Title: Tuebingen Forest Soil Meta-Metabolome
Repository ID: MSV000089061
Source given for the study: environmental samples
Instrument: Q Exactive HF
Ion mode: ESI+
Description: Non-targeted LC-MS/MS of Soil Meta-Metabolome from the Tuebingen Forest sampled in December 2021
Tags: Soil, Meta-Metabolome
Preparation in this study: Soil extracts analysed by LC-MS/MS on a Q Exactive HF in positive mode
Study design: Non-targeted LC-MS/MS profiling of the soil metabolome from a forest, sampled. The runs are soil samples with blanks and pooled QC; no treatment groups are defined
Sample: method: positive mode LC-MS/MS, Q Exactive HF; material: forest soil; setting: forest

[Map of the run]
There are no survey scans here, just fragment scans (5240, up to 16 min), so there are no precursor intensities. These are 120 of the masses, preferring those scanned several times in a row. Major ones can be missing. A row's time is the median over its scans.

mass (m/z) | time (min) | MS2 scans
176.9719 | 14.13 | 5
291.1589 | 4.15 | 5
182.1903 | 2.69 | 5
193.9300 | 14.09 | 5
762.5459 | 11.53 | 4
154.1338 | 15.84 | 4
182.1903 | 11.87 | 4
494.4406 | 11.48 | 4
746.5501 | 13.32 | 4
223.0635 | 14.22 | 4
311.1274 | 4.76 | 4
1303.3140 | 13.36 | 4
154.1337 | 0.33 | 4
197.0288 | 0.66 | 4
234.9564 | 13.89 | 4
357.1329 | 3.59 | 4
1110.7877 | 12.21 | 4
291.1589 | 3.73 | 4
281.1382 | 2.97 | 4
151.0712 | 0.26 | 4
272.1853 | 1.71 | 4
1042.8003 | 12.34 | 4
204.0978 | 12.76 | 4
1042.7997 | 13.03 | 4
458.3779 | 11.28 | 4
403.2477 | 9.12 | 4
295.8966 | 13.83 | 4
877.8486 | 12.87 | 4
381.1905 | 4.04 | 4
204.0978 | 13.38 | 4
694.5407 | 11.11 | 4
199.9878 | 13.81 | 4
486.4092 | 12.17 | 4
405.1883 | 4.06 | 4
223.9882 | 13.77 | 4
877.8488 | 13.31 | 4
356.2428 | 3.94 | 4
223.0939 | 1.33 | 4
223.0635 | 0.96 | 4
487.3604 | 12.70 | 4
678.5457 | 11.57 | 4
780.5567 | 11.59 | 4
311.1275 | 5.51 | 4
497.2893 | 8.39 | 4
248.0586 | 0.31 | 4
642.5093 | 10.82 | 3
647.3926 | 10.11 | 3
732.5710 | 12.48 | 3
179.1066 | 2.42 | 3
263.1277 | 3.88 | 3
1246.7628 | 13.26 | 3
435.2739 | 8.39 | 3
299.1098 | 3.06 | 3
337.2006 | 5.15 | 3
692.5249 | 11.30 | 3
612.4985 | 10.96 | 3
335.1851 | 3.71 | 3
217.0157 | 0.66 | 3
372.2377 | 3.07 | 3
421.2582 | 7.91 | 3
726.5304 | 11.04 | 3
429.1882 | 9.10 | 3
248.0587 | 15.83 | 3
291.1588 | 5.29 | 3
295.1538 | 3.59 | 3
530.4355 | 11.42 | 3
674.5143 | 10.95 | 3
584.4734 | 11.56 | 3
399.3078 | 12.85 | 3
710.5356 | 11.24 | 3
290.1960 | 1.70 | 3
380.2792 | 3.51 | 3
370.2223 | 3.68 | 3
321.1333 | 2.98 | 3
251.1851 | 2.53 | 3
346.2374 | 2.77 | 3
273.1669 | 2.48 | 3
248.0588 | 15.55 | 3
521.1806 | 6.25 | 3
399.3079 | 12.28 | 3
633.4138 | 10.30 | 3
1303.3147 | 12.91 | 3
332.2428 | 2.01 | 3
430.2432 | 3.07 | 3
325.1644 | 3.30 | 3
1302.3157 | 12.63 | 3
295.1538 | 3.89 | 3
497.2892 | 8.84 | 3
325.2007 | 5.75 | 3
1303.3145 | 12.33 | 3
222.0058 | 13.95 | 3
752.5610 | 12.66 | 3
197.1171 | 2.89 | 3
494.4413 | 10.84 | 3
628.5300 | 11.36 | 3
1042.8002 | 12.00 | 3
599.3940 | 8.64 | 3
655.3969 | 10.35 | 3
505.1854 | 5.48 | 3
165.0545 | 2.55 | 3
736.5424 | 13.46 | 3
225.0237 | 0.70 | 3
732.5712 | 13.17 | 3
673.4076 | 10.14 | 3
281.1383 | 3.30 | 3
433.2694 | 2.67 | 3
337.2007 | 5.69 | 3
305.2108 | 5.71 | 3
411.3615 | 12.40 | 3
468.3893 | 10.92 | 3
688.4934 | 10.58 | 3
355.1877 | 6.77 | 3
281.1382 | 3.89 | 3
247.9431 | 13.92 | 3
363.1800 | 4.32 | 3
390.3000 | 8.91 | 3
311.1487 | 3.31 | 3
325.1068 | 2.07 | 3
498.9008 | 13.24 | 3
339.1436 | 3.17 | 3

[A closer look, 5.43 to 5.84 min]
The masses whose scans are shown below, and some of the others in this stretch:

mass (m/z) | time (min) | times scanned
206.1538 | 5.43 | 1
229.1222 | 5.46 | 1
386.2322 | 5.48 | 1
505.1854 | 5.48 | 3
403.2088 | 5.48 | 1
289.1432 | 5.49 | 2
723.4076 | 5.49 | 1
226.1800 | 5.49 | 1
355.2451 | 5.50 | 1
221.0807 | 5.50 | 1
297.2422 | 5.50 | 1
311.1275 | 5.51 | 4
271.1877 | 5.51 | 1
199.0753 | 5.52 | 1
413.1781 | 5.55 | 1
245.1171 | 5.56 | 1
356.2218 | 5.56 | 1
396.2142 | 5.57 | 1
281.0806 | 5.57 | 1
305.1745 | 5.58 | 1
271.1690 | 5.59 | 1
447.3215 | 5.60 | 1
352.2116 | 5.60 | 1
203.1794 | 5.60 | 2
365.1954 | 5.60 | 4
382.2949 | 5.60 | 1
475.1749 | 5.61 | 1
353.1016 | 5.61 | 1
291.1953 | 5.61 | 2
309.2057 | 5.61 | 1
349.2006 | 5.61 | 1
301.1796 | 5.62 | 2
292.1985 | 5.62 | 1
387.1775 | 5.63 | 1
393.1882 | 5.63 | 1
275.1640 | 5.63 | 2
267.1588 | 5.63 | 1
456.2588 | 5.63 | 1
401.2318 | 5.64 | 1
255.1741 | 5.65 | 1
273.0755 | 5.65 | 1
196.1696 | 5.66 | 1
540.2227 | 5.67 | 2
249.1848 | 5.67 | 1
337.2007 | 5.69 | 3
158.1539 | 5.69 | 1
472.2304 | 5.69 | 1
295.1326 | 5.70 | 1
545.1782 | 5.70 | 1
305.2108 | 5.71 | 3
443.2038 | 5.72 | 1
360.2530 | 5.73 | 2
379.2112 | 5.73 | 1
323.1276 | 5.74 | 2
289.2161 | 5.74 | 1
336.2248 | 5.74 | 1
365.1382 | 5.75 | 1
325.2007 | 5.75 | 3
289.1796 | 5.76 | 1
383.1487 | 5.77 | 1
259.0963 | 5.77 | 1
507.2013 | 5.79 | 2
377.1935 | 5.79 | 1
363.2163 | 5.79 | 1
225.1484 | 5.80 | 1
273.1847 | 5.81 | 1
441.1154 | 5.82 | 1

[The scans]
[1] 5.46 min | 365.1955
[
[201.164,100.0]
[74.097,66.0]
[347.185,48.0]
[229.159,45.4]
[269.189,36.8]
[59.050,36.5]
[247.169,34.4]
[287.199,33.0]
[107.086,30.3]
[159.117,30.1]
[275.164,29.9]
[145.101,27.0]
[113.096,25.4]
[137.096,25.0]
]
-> The ion is C20H29O6+.
Fragment ions: 347.185: C20H27O5+ (loss of H2O) | 275.164: C17H23O3+ (loss of C3H6O3) | 269.189: C19H25O+ (loss of CH4O5) | 247.169: C16H23O2+ (loss of C4H6O4) | 229.159: C16H21O+ (loss of C4H8O5) | 201.164: C15H21+ (loss of C5H8O6) | 137.096: C9H13O+ | 113.096: C7H13O+ | 107.086: C8H11+ | 59.050: C3H7O+

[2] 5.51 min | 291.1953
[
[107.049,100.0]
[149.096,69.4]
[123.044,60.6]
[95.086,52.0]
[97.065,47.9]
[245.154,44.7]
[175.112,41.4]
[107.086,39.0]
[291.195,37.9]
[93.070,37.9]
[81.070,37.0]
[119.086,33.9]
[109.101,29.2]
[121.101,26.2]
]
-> The ion is C18H27O3+.
Fragment ions: 291.195: C18H27O3+ precursor | 245.154: C16H21O2+ (loss of C2H6O) | 175.112: C12H15O+ (loss of C6H12O2) | 123.044: C7H7O2+ (loss of C11H20O) | 119.086: C9H11+ (loss of C9H16O3) | 109.101: C8H13+ (loss of C10H14O3) | 107.086: C8H11+ (loss of C10H16O3) | 107.049: C7H7O+ (loss of C11H20O2) | 97.065: C6H9O+ (loss of C12H18O2) | 95.086: C7H11+ (loss of C11H16O3) | 93.070: C7H9+ (loss of C11H18O3) | 81.070: C6H9+

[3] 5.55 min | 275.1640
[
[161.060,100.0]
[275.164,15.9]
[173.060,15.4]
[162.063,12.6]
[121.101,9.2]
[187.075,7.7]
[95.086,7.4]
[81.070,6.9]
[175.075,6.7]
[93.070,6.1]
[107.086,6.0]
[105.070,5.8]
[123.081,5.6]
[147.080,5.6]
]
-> The ion is C17H23O3+.
Fragment ions: 275.164: C17H23O3+ precursor | 187.075: C12H11O2+ (loss of C5H12O) | 175.075: C11H11O2+ (loss of C6H12O) | 173.060: C11H9O2+ (loss of C6H14O) | 161.060: C10H9O2+ (loss of C7H14O) | 123.081: C8H11O+ (loss of C9H12O2) | 107.086: C8H11+ (loss of C9H12O3) | 105.070: C8H9+ (loss of C9H14O3) | 95.086: C7H11+ (loss of C10H12O3) | 93.070: C7H9+ (loss of C10H14O3) | 81.070: C6H9+ (loss of C11H14O3)

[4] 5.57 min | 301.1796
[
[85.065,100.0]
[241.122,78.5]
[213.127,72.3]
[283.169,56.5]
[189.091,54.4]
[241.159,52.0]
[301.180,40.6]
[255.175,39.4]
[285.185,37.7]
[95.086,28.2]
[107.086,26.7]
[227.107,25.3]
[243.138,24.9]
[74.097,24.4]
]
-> The ion is C19H25O3+.
Fragment ions: 301.180: C19H25O3+ precursor | 283.169: C19H23O2+ (loss of H2O) | 255.175: C18H23O+ (loss of CH2O2) | 243.138: C16H19O2+ (loss of C3H6O) | 241.159: C17H21O+ (loss of C2H4O2) | 241.122: C16H17O2+ (loss of C3H8O) | 227.107: C15H15O2+ (loss of C4H10O) | 213.127: C15H17O+ (loss of C4H8O2) | 189.091: C12H13O2+ (loss of C7H12O) | 107.086: C8H11+ (loss of C11H14O3) | 95.086: C7H11+ | 85.065: C5H9O+

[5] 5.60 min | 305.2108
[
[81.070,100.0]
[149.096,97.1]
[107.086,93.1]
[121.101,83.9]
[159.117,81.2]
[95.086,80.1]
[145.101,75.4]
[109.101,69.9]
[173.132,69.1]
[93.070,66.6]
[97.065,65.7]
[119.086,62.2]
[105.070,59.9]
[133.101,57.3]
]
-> The ion is C19H29O3+.
Fragment ions: 119.086: C9H11+ (loss of C10H18O3) | 109.101: C8H13+ (loss of C11H16O3) | 107.086: C8H11+ (loss of C11H18O3) | 105.070: C8H9+ | 97.065: C6H9O+ | 95.086: C7H11+ | 93.070: C7H9+ | 81.070: C6H9+

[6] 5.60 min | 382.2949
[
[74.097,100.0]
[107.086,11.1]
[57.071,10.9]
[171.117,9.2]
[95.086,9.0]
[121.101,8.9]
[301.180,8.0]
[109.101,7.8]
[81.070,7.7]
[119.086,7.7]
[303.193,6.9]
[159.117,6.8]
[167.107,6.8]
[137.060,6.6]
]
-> The ion is C22H40NO4+.
Fragment ions: 167.107: C10H15O2+ | 137.060: C8H9O2+ | 119.086: C9H11+ | 109.101: C8H13+ | 107.086: C8H11+ | 95.086: C7H11+ | 81.070: C6H9+ | 57.071: C4H9+

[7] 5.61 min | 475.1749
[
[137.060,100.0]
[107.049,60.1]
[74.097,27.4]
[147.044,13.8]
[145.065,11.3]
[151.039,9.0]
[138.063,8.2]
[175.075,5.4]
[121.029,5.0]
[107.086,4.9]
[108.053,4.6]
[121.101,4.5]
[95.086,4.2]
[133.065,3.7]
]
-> By mass alone: 151.039 C8H7O3+, 107.049 C7H7O+. Tentative formulas, best first: C20H31N2O9S+, score 0.09.

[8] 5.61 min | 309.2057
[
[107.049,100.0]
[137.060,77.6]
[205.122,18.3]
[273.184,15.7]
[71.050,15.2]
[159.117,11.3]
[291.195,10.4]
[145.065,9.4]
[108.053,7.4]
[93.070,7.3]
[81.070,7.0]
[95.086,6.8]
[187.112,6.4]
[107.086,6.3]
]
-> The ion is C18H29O4+.
Fragment ions: 291.195: C18H27O3+ (loss of H2O) | 273.184: C18H25O2+ (loss of 2 H2O) | 205.122: C13H17O2+ (loss of C5H12O2) | 145.065: C10H9O+ | 137.060: C8H9O2+ (loss of C10H20O2) | 107.086: C8H11+ | 107.049: C7H7O+ | 95.086: C7H11+ | 93.070: C7H9+ | 81.070: C6H9+ | 71.050: C4H7O+

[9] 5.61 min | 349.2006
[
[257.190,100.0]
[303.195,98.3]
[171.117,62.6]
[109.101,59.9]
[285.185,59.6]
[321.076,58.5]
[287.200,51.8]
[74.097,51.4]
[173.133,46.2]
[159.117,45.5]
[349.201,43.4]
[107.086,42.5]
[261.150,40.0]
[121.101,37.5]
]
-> C20H29O5+; most likely C20H28O5 as [M+H]+. No structure assigned.
Structure candidates for C20H28O5 [M+H]+, most likely first: Gibberellin A14, C=C1CC23CC1CCC2C1(C)CCC(O)C(C)(C(=O)O)C1C3C(=O)O (10%) | Gibberellin A53, C=C1CC23CC1(O)CCC2C1(C)CCCC(C)(C(=O)O)C1C3C(=O)O (3%) | not listed (87%)
Fragment ions: 349.201: C20H29O5+ precursor | 303.195: C19H27O3+ (loss of CH2O2) | 285.185: C19H25O2+ (loss of CH2O2 + H2O) | 261.150: C16H21O3+ (loss of C4H8O2) | 257.190: C18H25O+ (loss of C2H4O4) | 109.101: C8H13+ | 107.086: C8H11+

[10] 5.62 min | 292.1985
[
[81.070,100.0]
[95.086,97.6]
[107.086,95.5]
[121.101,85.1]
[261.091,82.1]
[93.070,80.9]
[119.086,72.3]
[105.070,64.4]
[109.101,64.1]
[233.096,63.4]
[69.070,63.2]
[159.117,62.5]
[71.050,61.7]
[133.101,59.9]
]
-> The ion is C18H27O3+. What was isolated is the M+1 isotope of that ion.

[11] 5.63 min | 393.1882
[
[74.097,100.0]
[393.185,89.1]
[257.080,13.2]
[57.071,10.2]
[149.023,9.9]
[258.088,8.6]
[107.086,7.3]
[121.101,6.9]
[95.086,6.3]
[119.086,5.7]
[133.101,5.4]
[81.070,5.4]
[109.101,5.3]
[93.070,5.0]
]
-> By mass alone: 149.023 C8H5O3+, 119.086 C9H11+, 109.101 C8H13+, 107.086 C8H11+, 95.086 C7H11+, 81.070 C6H9+, 74.097 C4H12N+.

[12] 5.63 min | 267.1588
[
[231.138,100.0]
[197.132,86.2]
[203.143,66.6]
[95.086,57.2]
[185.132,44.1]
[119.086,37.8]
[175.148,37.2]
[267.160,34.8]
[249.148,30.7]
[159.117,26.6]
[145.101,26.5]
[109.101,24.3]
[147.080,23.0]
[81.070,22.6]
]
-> The ion is C15H23O4+.
Fragment ions: 267.160: C15H23O4+ precursor | 249.148: C15H21O3+ (loss of H2O) | 231.138: C15H19O2+ (loss of 2 H2O) | 203.143: C14H19O+ (loss of CH2O2 + H2O) | 185.132: C14H17+ | 175.148: C13H19+ (loss of C2H4O4) | 119.086: C9H11+ (loss of C6H12O4) | 109.101: C8H13+ (loss of C7H10O4) | 95.086: C7H11+ (loss of C8H12O4) | 81.070: C6H9+ (loss of C9H14O4)

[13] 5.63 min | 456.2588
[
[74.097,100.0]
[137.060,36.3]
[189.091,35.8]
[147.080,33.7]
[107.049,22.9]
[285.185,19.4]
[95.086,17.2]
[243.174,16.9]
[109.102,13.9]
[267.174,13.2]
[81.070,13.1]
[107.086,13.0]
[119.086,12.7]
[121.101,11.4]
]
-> Tentative composition C23H38NO8+.
Fragment ions: 243.174: C17H23O+ | 189.091: C12H13O2+ | 137.060: C8H9O2+ | 119.086: C9H11+ | 109.102: C8H13+ | 107.086: C8H11+ | 107.049: C7H7O+ | 95.086: C7H11+ | 81.070: C6H9+

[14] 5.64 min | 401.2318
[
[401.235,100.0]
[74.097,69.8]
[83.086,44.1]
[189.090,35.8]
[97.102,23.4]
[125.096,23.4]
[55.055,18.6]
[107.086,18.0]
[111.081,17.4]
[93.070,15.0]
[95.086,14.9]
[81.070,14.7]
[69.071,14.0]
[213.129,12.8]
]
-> Tentative composition C24H33O5+.
Fragment ions: 401.235: C24H33O5+ precursor | 189.090: C12H13O2+ | 125.096: C8H13O+ | 111.081: C7H11O+ | 107.086: C8H11+ | 97.102: C7H13+ | 95.086: C7H11+ | 93.070: C7H9+ | 83.086: C6H11+ | 81.070: C6H9+ | 69.071: C5H9+ | 55.055: C4H7+

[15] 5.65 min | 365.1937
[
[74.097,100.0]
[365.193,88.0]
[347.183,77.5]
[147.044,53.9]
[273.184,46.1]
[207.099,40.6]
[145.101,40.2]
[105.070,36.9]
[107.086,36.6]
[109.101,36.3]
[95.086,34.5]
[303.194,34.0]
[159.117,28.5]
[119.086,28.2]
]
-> Mass differences fit H2O to 347.183. By mass alone: 119.086 C9H11+, 109.101 C8H13+, 107.086 C8H11+, 105.070 C8H9+, 95.086 C7H11+, 74.097 C4H12N+.

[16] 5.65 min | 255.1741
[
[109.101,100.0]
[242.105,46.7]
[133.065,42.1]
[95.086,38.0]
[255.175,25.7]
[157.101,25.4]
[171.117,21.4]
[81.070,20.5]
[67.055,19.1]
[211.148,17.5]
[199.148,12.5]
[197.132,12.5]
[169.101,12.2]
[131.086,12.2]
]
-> The ion is C18H23O+.
Fragment ions: 255.175: C18H23O+ precursor | 211.148: C16H19+ (loss of C2H4O) | 199.148: C15H19+ (loss of C3H4O) | 197.132: C15H17+ (loss of C3H6O) | 169.101: C13H13+ (loss of C5H10O) | 133.065: C9H9O+ (loss of C9H14) | 109.101: C8H13+ (loss of C10H10O) | 95.086: C7H11+ (loss of C11H12O) | 81.070: C6H9+ (loss of C12H14O) | 67.055: C5H7+ (loss of C13H16O)

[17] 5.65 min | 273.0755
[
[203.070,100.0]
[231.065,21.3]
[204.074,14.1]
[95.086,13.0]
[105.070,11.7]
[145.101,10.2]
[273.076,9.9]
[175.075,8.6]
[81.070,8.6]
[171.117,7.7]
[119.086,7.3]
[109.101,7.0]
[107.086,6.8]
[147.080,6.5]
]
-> Tentative composition C15H13O5+.
Fragment ions: 273.076: C15H13O5+ precursor | 231.065: C13H11O4+ (loss of C2H2O) | 203.070: C12H11O3+ (loss of C3H2O2) | 175.075: C11H11O2+ (loss of C4H2O3) | 105.070: C8H9+ (loss of C7H4O5)

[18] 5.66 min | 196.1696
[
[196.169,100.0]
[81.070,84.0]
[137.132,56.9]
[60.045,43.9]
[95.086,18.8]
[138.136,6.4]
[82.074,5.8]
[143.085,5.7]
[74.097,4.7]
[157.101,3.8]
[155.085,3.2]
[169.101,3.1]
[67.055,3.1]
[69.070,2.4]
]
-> C12H22NO+; most likely C12H21NO as [M+H]+. No structure assigned.
Structure candidates for C12H21NO [M+H]+, most likely first: N-(2,3,3-trimethyl-2-bicyclo[2.2.1]heptanyl)acetamide, CC(=O)NC1(C)C2CCC(C2)C1(C)C (33%) | N-[2-(4-methylcyclohex-3-en-1-yl)propan-2-yl]acetamide, CC(=O)NC(C)(C)C1CC=C(C)CC1 (7%) | N-(1,3,3-trimethyl-2-bicyclo[2.2.1]heptanyl)acetamide, CC(=O)NC1C2(C)CCC(C2)C1(C)C (5%) | N-(1,7,7-trimethyl-2-bicyclo[2.2.1]heptanyl)acetamide, CC(=O)NC1CC2CCC1(C)C2(C)C (5%) | CC(=O)NC12CCC(C1)C(C)(C)C2C (4%) | not listed (46%)
Fragment ions: 196.169: C12H22NO+ precursor | 137.132: C10H17+ (loss of C2H5NO) | 95.086: C7H11+ (loss of C5H11NO) | 81.070: C6H9+ (loss of C6H13NO) | 74.097: C4H12N+ (loss of C8H10O) | 60.045: C2H6NO+ (loss of C10H16)

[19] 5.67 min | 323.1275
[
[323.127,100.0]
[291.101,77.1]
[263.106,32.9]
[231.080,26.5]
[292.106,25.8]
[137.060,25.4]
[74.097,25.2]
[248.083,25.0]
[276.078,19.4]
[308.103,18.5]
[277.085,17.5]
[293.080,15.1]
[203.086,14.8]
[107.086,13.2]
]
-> The ion is C20H19O4+.
Fragment ions: 323.127: C20H19O4+ precursor | 291.101: C19H15O3+ (loss of CH4O) | 276.078: C18H12O3+• | 248.083: C17H12O2+• | 231.080: C17H11O+ (loss of C3H8O3) | 203.086: C16H11+ (loss of C4H8O4) | 137.060: C8H9O2+ (loss of C12H10O2) | 107.086: C8H11+

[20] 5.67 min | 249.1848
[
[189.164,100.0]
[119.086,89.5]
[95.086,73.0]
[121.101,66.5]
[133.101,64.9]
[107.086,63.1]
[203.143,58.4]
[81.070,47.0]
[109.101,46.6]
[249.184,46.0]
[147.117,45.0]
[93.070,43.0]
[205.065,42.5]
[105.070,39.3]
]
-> The ion is C16H25O2+.
Fragment ions: 249.184: C16H25O2+ precursor | 203.143: C14H19O+ (loss of C2H6O) | 189.164: C14H21+ (loss of C2H4O2) | 119.086: C9H11+ (loss of C7H14O2) | 109.101: C8H13+ (loss of C8H12O2) | 107.086: C8H11+ (loss of C8H14O2) | 105.070: C8H9+ (loss of C8H16O2) | 95.086: C7H11+ (loss of C9H14O2) | 93.070: C7H9+ (loss of C9H16O2) | 81.070: C6H9+ (loss of C10H16O2)

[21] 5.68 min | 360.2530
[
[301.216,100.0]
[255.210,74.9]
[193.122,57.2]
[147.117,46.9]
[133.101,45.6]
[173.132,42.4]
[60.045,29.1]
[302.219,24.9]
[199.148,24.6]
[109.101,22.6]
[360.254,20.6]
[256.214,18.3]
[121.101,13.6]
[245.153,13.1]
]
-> C22H34NO3+; most likely C22H33NO3 as [M+H]+. No structure assigned. Likely class: Prenol lipids.
Fragment ions: 360.254: C22H34NO3+ precursor | 301.216: C20H29O2+ (loss of C2H5NO) | 255.210: C19H27+ (loss of C3H7NO3) | 245.153: C16H21O2+ (loss of C6H13NO) | 199.148: C15H19+ (loss of C7H15NO3) | 193.122: C12H17O2+ (loss of C10H17NO) | 109.101: C8H13+ | 60.045: C2H6NO+

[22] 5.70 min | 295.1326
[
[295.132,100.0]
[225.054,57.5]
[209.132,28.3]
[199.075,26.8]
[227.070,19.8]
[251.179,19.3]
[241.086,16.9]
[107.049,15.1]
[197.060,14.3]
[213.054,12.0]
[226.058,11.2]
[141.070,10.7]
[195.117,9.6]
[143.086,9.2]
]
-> The ion is C19H19O3+.
Fragment ions: 295.132: C19H19O3+ precursor | 241.086: C15H13O3+ (loss of C4H6) | 227.070: C14H11O3+ (loss of C5H8) | 225.054: C14H9O3+ (loss of C5H10) | 213.054: C13H9O3+ (loss of C6H10) | 209.132: C16H17+ (loss of C3H2O3) | 199.075: C13H11O2+ (loss of C6H8O) | 197.060: C13H9O2+ (loss of C6H10O) | 195.117: C15H15+ (loss of C4H4O3) | 143.086: C11H11+ (loss of C8H8O3) | 141.070: C11H9+ (loss of C8H10O3) | 107.049: C7H7O+ (loss of C12H12O2)

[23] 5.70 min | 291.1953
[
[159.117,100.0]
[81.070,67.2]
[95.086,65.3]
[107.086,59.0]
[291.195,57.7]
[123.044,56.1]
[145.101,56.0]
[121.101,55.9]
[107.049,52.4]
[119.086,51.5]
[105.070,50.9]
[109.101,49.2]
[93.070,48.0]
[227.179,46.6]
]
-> The ion is C18H27O3+.
Fragment ions: 291.195: C18H27O3+ precursor | 227.179: C17H23+ (loss of CH2O2 + H2O) | 123.044: C7H7O2+ (loss of C11H20O) | 119.086: C9H11+ (loss of C9H16O3) | 109.101: C8H13+ (loss of C10H14O3) | 107.086: C8H11+ (loss of C10H16O3) | 107.049: C7H7O+ (loss of C11H20O2) | 105.070: C8H9+ (loss of C10H18O3) | 95.086: C7H11+ (loss of C11H16O3) | 93.070: C7H9+ (loss of C11H18O3) | 81.070: C6H9+

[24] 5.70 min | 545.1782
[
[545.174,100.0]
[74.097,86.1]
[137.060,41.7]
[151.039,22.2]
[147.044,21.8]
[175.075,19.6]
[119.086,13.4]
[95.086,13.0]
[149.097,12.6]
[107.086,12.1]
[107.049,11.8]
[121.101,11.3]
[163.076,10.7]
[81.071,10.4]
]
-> By mass alone: 151.039 C8H7O3+, 119.086 C9H11+, 107.086 C8H11+, 107.049 C7H7O+, 95.086 C7H11+.

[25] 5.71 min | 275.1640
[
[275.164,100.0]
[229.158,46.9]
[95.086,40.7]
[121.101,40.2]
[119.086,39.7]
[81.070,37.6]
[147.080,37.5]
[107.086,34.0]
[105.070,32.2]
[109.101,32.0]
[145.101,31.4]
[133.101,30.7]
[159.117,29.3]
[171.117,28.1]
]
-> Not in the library, but it fragments like 7-ethenyl-1,4a,7-trimethyl-6-oxo-2,3,4,8,8a,9,10,10a-octahydrophenanthrene-1-carboxylic acid (C=CC1(C)CC2CCC3C(C)(C(=O)O)CCCC3(C)C2=CC1=O) offset by -42.0470 = -C3H6. That gives C17H22O3 ([M+H]+). The formula is firmer than the structure.
Fragment ions: 275.164: C17H23O3+ precursor | 229.158: C16H21O+ (loss of CH2O2) | 119.086: C9H11+ (loss of C8H12O3) | 109.101: C8H13+ (loss of C9H10O3) | 107.086: C8H11+ (loss of C9H12O3) | 105.070: C8H9+ (loss of C9H14O3) | 95.086: C7H11+ (loss of C10H12O3) | 81.070: C6H9+ (loss of C11H14O3)

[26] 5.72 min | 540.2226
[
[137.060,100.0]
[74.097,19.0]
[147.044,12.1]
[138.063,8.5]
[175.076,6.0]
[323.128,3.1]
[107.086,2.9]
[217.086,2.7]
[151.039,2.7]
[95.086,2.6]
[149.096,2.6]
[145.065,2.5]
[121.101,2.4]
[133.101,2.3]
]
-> Tentative formulas, best first: C29H34NO9+, score 0.68. If C29H34NO9+: fragment formulas: 175.076 C11H11O2+, 147.044 C9H7O2+, 137.060 C8H9O2+, 74.097 C4H12N+.

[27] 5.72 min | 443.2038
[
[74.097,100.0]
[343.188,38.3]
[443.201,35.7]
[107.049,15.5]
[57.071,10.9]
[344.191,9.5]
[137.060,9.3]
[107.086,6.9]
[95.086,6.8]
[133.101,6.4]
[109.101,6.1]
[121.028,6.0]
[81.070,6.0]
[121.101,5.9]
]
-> By mass alone: 137.060 C8H9O2+, 109.101 C8H13+, 107.086 C8H11+, 107.049 C7H7O+, 95.086 C7H11+, 81.070 C6H9+.

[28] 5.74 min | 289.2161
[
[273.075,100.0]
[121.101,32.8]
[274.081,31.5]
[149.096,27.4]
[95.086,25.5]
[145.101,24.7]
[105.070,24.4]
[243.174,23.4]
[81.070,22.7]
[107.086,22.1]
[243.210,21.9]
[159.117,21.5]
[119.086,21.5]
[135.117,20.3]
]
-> The ion is C19H29O2+.
Fragment ions: 243.174: C17H23O+ (loss of C2H6O) | 119.086: C9H11+ (loss of C10H18O2) | 107.086: C8H11+ (loss of C11H18O2) | 105.070: C8H9+ (loss of C11H20O2) | 95.086: C7H11+ (loss of C12H18O2) | 81.070: C6H9+

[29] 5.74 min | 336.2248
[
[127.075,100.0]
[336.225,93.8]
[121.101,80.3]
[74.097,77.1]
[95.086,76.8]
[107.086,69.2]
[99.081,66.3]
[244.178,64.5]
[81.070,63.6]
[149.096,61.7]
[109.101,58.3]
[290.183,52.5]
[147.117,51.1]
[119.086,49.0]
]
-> C20H31O4+; most likely C20H30O4 as [M+H]+. No structure assigned. What was isolated is the M+1 isotope of that ion.

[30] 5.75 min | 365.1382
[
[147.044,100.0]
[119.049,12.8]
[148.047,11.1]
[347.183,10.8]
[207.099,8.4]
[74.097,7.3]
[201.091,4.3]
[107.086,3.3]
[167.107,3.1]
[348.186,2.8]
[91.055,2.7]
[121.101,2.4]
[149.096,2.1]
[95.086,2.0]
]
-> Tentative composition C22H21O5+.
Fragment ions: 201.091: C13H13O2+ (loss of C9H8O3) | 147.044: C9H7O2+ | 119.049: C8H7O+

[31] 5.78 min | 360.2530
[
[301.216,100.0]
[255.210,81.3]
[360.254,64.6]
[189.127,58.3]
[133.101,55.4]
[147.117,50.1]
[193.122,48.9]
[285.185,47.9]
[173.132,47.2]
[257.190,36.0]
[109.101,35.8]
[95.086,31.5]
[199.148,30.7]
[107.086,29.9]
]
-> C22H34NO3+; most likely C22H33NO3 as [M+H]+. No structure assigned. Likely class: Prenol lipids.
Fragment ions: 360.254: C22H34NO3+ precursor | 301.216: C20H29O2+ (loss of C2H5NO) | 285.185: C19H25O2+ (loss of C3H9NO) | 257.190: C18H25O+ (loss of C4H9NO2) | 255.210: C19H27+ (loss of C3H7NO3) | 199.148: C15H19+ (loss of C7H15NO3) | 193.122: C12H17O2+ (loss of C10H17NO) | 189.127: C13H17O+ (loss of C9H17NO2) | 109.101: C8H13+ | 107.086: C8H11+ | 95.086: C7H11+

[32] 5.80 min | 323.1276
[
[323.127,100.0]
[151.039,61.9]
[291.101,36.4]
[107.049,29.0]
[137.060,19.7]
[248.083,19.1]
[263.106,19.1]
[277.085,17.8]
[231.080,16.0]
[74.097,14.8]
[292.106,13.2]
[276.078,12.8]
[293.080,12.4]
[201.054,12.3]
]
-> The ion is C20H19O4+.
Fragment ions: 323.127: C20H19O4+ precursor | 291.101: C19H15O3+ (loss of CH4O) | 277.085: C18H13O3+ (loss of C2H6O) | 276.078: C18H12O3+• | 248.083: C17H12O2+• | 231.080: C17H11O+ (loss of C3H8O3) | 151.039: C8H7O3+ (loss of C12H12O) | 137.060: C8H9O2+ (loss of C12H10O2) | 107.049: C7H7O+

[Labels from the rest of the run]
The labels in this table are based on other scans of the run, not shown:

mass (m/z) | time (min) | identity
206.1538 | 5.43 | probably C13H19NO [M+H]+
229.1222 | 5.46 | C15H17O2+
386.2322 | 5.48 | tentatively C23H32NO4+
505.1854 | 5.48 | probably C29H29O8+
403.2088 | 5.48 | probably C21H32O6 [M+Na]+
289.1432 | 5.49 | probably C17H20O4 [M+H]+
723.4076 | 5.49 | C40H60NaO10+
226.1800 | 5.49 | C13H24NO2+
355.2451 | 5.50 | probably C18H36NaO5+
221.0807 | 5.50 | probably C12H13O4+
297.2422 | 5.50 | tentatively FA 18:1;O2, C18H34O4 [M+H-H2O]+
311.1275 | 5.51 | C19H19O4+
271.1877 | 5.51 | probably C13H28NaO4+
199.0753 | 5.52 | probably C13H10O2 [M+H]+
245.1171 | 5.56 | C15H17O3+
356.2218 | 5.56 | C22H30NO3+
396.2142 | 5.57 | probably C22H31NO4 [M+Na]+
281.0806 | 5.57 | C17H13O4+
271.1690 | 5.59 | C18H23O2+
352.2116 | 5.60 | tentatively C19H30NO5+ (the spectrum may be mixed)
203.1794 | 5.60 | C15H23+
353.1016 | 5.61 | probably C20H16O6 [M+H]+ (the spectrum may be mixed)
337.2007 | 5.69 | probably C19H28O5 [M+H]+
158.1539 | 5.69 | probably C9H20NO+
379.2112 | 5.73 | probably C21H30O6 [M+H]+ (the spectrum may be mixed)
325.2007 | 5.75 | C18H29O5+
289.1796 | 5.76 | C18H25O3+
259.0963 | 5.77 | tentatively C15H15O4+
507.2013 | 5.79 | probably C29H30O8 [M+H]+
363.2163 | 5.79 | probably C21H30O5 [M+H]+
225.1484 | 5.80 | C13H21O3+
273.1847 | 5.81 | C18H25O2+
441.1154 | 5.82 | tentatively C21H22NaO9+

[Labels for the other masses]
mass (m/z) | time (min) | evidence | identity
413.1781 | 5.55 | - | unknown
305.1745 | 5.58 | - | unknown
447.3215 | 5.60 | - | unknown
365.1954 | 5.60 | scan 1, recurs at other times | C20H29O6+ (perhaps background, or a peak's tail)
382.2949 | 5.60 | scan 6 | C22H40NO4+
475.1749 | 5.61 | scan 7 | unknown
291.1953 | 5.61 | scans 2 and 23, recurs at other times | C18H27O3+ (perhaps background, or a peak's tail)
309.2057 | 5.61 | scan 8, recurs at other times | C18H29O4+ (perhaps background, or a peak's tail)
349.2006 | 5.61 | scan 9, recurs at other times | probably C20H28O5 [M+H]+ (perhaps background, or a peak's tail)
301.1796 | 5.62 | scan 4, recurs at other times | C19H25O3+ (perhaps background, or a peak's tail)
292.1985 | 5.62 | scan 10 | perhaps an isotope peak of C18H27O3+
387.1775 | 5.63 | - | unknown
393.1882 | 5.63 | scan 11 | unknown
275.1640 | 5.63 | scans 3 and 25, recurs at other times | probably C17H22O3 [M+H]+ (perhaps background, or a peak's tail)
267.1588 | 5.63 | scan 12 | C15H23O4+
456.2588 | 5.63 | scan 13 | tentatively C23H38NO8+
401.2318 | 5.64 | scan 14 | tentatively C24H33O5+
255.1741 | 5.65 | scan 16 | C18H23O+
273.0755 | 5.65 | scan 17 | tentatively C15H13O5+
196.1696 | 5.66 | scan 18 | probably C12H21NO [M+H]+
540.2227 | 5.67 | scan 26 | unknown
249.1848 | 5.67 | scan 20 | C16H25O2+
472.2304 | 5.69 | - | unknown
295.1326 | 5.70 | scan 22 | C19H19O3+
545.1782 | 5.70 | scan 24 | unknown
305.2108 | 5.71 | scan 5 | C19H29O3+
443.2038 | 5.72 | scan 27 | unknown
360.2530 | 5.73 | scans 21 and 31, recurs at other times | probably C22H33NO3 [M+H]+ (perhaps background, or a peak's tail)
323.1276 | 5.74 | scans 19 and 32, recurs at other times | C20H19O4+ (perhaps background, or a peak's tail)
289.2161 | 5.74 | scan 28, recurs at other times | C19H29O2+ (perhaps background, or a peak's tail)
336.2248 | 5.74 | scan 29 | perhaps an isotope peak of C20H31O4+
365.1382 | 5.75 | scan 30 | tentatively C22H21O5+
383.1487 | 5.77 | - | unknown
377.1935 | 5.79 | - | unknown